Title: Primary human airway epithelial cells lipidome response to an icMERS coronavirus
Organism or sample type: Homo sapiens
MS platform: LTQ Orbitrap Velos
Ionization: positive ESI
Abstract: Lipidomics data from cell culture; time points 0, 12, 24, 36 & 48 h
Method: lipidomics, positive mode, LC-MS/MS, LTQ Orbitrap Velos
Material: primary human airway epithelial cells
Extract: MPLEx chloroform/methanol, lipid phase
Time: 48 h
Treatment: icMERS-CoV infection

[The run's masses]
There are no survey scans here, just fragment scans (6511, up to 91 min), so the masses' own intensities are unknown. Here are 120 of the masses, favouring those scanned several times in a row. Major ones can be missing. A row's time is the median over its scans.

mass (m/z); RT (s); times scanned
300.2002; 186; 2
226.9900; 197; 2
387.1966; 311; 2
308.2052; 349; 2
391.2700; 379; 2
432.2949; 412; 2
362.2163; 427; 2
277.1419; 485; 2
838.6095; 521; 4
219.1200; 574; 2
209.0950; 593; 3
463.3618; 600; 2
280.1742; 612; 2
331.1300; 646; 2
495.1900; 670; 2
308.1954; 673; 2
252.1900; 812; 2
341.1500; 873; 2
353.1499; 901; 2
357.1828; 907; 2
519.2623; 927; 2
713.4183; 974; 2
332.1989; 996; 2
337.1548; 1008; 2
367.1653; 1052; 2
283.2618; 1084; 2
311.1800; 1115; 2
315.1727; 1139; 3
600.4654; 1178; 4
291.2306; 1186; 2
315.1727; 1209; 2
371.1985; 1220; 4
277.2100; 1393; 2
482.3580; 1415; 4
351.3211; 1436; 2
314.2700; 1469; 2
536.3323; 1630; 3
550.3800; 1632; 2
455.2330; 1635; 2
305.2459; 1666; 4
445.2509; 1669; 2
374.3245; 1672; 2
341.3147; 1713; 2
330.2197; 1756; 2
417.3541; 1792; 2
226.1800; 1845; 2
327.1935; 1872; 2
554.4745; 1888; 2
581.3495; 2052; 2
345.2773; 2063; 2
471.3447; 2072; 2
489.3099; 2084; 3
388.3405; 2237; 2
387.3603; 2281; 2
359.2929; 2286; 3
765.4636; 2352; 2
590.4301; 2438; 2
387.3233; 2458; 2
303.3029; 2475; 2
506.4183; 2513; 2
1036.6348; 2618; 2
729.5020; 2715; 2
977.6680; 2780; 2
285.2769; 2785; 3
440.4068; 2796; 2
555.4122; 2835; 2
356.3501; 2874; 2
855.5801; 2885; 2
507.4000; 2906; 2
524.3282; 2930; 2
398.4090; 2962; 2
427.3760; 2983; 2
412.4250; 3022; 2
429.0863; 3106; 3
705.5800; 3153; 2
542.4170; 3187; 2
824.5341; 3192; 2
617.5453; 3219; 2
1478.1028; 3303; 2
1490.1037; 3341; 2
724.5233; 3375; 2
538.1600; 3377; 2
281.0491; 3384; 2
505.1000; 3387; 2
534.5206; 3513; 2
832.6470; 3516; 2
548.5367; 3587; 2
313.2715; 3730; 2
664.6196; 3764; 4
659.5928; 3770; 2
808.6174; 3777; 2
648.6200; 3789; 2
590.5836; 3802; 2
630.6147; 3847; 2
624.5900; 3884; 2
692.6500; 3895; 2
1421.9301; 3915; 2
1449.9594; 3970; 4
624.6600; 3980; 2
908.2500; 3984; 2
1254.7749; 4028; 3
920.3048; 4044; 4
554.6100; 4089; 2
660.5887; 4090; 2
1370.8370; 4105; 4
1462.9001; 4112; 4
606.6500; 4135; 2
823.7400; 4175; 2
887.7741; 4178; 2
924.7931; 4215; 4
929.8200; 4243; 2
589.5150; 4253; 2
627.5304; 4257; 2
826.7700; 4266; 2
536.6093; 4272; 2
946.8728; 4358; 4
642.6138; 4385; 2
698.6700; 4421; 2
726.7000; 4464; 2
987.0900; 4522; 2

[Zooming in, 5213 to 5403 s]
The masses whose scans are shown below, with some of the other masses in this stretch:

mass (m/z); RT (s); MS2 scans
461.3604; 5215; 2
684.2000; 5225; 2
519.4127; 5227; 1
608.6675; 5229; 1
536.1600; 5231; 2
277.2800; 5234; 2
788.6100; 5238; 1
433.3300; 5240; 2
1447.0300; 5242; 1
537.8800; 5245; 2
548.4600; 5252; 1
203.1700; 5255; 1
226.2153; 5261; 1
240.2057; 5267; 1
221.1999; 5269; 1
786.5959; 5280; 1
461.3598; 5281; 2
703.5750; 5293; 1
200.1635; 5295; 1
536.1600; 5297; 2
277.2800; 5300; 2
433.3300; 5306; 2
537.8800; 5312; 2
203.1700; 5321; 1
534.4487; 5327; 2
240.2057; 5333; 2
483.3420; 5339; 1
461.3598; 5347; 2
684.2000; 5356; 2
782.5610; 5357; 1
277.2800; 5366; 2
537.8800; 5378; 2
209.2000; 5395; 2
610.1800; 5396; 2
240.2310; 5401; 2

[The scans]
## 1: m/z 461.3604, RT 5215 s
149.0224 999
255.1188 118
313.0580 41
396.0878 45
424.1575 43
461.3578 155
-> Tentative composition C29H49O4+.
Chance of each structure for C29H48O4 [M+H]+:
1-O-decyl 2-O-undecyl benzene-1,2-dicarboxylate, CCCCCCCCCCCOC(=O)c1ccccc1C(=O)OCCCCCCCCCC: 16%
1-O-decyl 2-O-(9-methyldecyl) benzene-1,2-dicarboxylate, CCCCCCCCCCOC(=O)c1ccccc1C(=O)OCCCCCCCCC(C)C: 7%
CCCCCCCCCCCCCCOC(=O)c1ccccc1C(=O)OC(C)CCC(C)C: 5%
2-O-(8-methylnonyl) 1-O-undecyl benzene-1,2-dicarboxylate, CCCCCCCCCCCOC(=O)c1ccccc1C(=O)OCCCCCCCC(C)C: 4%
1-O-octyl 2-O-tridecyl benzene-1,2-dicarboxylate, CCCCCCCCCCCCCOC(=O)c1ccccc1C(=O)OCCCCCCCC: 3%
not listed: 65%
Peak assignments:
149.0224 C8H5O3+
461.3578 C29H49O4+ (precursor)

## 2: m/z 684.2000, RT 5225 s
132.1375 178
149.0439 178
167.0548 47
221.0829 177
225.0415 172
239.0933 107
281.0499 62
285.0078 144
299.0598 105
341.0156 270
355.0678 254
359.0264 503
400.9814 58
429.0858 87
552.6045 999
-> Reads as siloxane background ion.

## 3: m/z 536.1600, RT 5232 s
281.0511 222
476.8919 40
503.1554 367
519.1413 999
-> Reads as siloxane background ion. This scan alone may not settle the call.

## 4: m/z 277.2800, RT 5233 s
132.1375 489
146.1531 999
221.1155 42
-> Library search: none. No confident formula.

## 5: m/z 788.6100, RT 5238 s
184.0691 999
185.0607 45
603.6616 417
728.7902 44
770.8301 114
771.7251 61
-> Tentative composition C44H87NO8P+.

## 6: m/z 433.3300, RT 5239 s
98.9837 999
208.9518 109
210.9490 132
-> Tentative composition C27H45O4+. This scan alone may not settle the call. Some main peaks are unassigned, so the spectrum may be mixed.

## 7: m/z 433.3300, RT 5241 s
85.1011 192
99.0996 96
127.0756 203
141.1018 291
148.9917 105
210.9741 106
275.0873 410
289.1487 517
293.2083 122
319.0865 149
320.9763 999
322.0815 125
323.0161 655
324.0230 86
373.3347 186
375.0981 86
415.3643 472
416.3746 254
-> Tentative composition C27H45O4+. This scan alone may not settle the call. Some main peaks are unassigned, so the spectrum may be mixed.

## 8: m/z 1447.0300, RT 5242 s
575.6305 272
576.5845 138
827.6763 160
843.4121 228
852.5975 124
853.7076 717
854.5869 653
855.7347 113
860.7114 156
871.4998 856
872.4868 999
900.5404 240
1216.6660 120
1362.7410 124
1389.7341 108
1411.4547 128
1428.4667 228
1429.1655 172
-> Tentative composition C79H150NO17P2+. Some main peaks are unassigned, so the spectrum may be mixed.

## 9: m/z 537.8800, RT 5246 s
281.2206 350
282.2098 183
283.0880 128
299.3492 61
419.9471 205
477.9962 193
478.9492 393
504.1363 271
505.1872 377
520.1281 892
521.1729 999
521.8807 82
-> Reads as inorganic or metal-containing ion. This scan alone may not settle the call.

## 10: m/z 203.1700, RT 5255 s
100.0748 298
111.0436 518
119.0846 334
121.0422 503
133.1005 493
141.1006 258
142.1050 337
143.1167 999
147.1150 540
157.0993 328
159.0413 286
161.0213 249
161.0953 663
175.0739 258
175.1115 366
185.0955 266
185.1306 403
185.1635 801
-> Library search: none. No confident formula.

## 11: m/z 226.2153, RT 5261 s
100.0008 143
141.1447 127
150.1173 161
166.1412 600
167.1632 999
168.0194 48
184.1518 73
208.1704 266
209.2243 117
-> Tentative composition C14H28NO+. This scan alone may not settle the call. Some main peaks are unassigned, so the spectrum may be mixed.

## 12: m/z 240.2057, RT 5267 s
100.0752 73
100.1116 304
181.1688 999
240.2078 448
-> Formula only (level 4): C13H25N3O, [M+H]+.
Peak assignments:
100.0752 C5H10NO+
100.1116 C6H14N+
181.1688 C11H21N2+
240.2078 C13H26N3O+ (precursor)

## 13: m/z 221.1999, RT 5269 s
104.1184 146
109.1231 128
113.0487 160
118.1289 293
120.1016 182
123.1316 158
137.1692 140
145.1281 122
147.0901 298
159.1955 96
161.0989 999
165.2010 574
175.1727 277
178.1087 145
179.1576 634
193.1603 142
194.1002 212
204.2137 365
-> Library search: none. No confident formula.

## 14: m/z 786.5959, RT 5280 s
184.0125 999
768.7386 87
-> Tentative composition C44H85NO8P+. This scan alone may not settle the call.

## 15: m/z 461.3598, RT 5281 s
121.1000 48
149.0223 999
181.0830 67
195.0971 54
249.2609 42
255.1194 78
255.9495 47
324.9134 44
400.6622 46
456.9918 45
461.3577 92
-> Likely formula C29H48O4 ([M+H]+, ion C29H49O4+). Likely class: Benzene and substituted derivatives. This scan alone may not settle the call.
Chance of each structure for C29H48O4 [M+H]+:
1-O-decyl 2-O-undecyl benzene-1,2-dicarboxylate, CCCCCCCCCCCOC(=O)c1ccccc1C(=O)OCCCCCCCCCC: 19%
2-henicosoxycarbonylbenzoic acid, CCCCCCCCCCCCCCCCCCCCCOC(=O)c1ccccc1C(=O)O: 9%
not listed: 72%
Peak assignments:
121.1000 C9H13+
149.0223 C8H5O3+
461.3577 C29H49O4+ (precursor)

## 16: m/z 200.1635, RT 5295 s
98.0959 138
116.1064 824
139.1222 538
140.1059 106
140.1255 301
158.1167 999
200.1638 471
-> Likely formula C11H21NO2 ([M+H]+, ion C11H22NO2+).
Peak assignments:
98.0959 C6H12N+
116.1064 C6H14NO+
140.1059 C8H14NO+
158.1167 C8H16NO2+
200.1638 C11H22NO2+ (precursor)

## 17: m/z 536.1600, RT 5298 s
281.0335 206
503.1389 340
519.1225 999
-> Reads as siloxane background ion. This scan alone may not settle the call.

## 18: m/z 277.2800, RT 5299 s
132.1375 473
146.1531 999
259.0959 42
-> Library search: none. No confident formula.

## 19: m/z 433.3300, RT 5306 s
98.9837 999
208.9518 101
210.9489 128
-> Tentative composition C27H45O4+. This scan alone may not settle the call. Some main peaks are unassigned, so the spectrum may be mixed.

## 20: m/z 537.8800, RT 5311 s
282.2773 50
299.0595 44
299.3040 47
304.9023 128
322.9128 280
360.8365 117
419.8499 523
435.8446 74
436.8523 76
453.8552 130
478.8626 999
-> Reads as inorganic or metal-containing ion.

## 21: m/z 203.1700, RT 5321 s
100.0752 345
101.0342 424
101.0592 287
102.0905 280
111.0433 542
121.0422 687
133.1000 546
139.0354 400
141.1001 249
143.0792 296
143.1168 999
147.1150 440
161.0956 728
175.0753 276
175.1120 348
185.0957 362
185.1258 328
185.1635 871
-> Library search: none. No confident formula.

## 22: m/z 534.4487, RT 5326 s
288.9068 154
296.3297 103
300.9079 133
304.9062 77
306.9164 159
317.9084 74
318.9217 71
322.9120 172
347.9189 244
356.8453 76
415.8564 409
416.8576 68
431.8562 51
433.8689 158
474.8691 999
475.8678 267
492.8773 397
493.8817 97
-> Tentative composition C33H60NO4+. This scan alone may not settle the call.

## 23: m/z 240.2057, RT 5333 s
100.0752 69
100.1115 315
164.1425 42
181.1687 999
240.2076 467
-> Formula only (level 4): C13H25N3O, [M+H]+.
Peak assignments:
100.0752 C5H10NO+
100.1115 C6H14N+
164.1425 C11H18N+
181.1687 C11H21N2+
240.2076 C13H26N3O+ (precursor)

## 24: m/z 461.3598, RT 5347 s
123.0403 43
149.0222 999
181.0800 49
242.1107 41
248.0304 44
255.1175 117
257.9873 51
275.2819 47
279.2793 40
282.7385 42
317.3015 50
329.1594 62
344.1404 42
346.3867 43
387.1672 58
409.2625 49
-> Likely formula C29H48O4 ([M+H]+, ion C29H49O4+). Likely class: Benzene and substituted derivatives. This scan alone may not settle the call.
Chance of each structure for C29H48O4 [M+H]+:
1-O-decyl 2-O-undecyl benzene-1,2-dicarboxylate, CCCCCCCCCCCOC(=O)c1ccccc1C(=O)OCCCCCCCCCC: 13%
2-henicosoxycarbonylbenzoic acid, CCCCCCCCCCCCCCCCCCCCCOC(=O)c1ccccc1C(=O)O: 8%
not listed: 79%
Peak assignments:
149.0222 C8H5O3+
317.3015 C19H41O3+

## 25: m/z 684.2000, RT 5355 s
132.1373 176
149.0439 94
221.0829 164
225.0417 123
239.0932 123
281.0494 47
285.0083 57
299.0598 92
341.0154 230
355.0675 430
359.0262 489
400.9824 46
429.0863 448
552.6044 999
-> Reads as siloxane background ion.

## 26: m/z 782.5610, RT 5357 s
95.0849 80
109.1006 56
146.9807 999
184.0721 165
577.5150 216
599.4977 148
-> Likely the lipid PC 34:1 (C42H82NO8P, [M+Na]+).
Peak assignments:
95.0849 C7H11+
109.1006 C8H13+
146.9807 C2H5NaO4P+

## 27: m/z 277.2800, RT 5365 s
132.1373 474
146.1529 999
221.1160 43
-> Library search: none. No confident formula.

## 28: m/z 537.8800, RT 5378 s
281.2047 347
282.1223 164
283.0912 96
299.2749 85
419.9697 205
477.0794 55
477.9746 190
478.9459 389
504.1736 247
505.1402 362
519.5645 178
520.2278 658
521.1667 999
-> Reads as inorganic or metal-containing ion. This scan alone may not settle the call.

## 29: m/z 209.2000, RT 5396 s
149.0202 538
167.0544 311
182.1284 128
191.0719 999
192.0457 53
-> Composition C13H25N2+; not identified further. This scan alone may not settle the call. Some main peaks are unassigned, so the spectrum may be mixed.

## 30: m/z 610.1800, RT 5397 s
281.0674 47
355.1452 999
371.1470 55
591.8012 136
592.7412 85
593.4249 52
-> Reads as siloxane background ion. This scan alone may not settle the call.

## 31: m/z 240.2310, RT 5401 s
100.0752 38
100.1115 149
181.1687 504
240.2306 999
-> Tentative composition C15H30NO+.

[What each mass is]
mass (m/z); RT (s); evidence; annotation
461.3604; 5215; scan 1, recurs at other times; tentatively C29H49O4+ (perhaps background, or a peak's tail)
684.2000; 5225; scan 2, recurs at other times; probably a siloxane background ion (perhaps background, or a peak's tail)
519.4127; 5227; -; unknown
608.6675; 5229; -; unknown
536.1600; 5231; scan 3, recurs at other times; probably a siloxane background ion (perhaps background, or a peak's tail)
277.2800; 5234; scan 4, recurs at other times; unknown (perhaps background, or a peak's tail)
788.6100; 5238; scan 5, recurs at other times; tentatively C44H87NO8P+ (perhaps background, or a peak's tail)
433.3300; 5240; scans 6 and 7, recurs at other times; tentatively C27H45O4+ (the spectrum may be mixed) (perhaps background, or a peak's tail)
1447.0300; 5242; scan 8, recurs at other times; tentatively C79H150NO17P2+ (the spectrum may be mixed) (perhaps background, or a peak's tail)
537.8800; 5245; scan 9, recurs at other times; probably an inorganic or metal-containing ion (perhaps background, or a peak's tail)
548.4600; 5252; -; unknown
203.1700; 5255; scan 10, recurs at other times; unknown (perhaps background, or a peak's tail)
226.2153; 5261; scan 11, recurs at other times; tentatively C14H28NO+ (the spectrum may be mixed) (perhaps background, or a peak's tail)
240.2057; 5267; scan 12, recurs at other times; probably C13H25N3O [M+H]+ (perhaps background, or a peak's tail)
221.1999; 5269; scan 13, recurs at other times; unknown (perhaps background, or a peak's tail)
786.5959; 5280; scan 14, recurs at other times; tentatively C44H85NO8P+ (perhaps background, or a peak's tail)
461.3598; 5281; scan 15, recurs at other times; probably C29H48O4 [M+H]+ (perhaps background, or a peak's tail)
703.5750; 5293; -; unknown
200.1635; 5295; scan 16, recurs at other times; probably C11H21NO2 [M+H]+ (perhaps background, or a peak's tail)
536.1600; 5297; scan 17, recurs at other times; probably a siloxane background ion (perhaps background, or a peak's tail)
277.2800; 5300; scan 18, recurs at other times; unknown (perhaps background, or a peak's tail)
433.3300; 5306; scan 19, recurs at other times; tentatively C27H45O4+ (the spectrum may be mixed) (perhaps background, or a peak's tail)
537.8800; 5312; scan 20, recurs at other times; probably an inorganic or metal-containing ion (perhaps background, or a peak's tail)
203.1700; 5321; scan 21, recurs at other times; unknown (perhaps background, or a peak's tail)
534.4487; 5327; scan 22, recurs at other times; tentatively C33H60NO4+ (perhaps background, or a peak's tail)
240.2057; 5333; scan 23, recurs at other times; probably C13H25N3O [M+H]+ (perhaps background, or a peak's tail)
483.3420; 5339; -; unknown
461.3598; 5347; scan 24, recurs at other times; probably C29H48O4 [M+H]+ (perhaps background, or a peak's tail)
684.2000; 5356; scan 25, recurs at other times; probably a siloxane background ion (perhaps background, or a peak's tail)
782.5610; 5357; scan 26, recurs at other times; likely PC 34:1, C42H82NO8P [M+Na]+ (perhaps background, or a peak's tail)
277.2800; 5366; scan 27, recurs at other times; unknown (perhaps background, or a peak's tail)
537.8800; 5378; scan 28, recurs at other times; probably an inorganic or metal-containing ion (perhaps background, or a peak's tail)
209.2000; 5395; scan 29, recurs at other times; probably C13H25N2+ (the spectrum may be mixed) (perhaps background, or a peak's tail)
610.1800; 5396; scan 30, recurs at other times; probably a siloxane background ion (perhaps background, or a peak's tail)
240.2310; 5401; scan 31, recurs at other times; tentatively C15H30NO+ (perhaps background, or a peak's tail)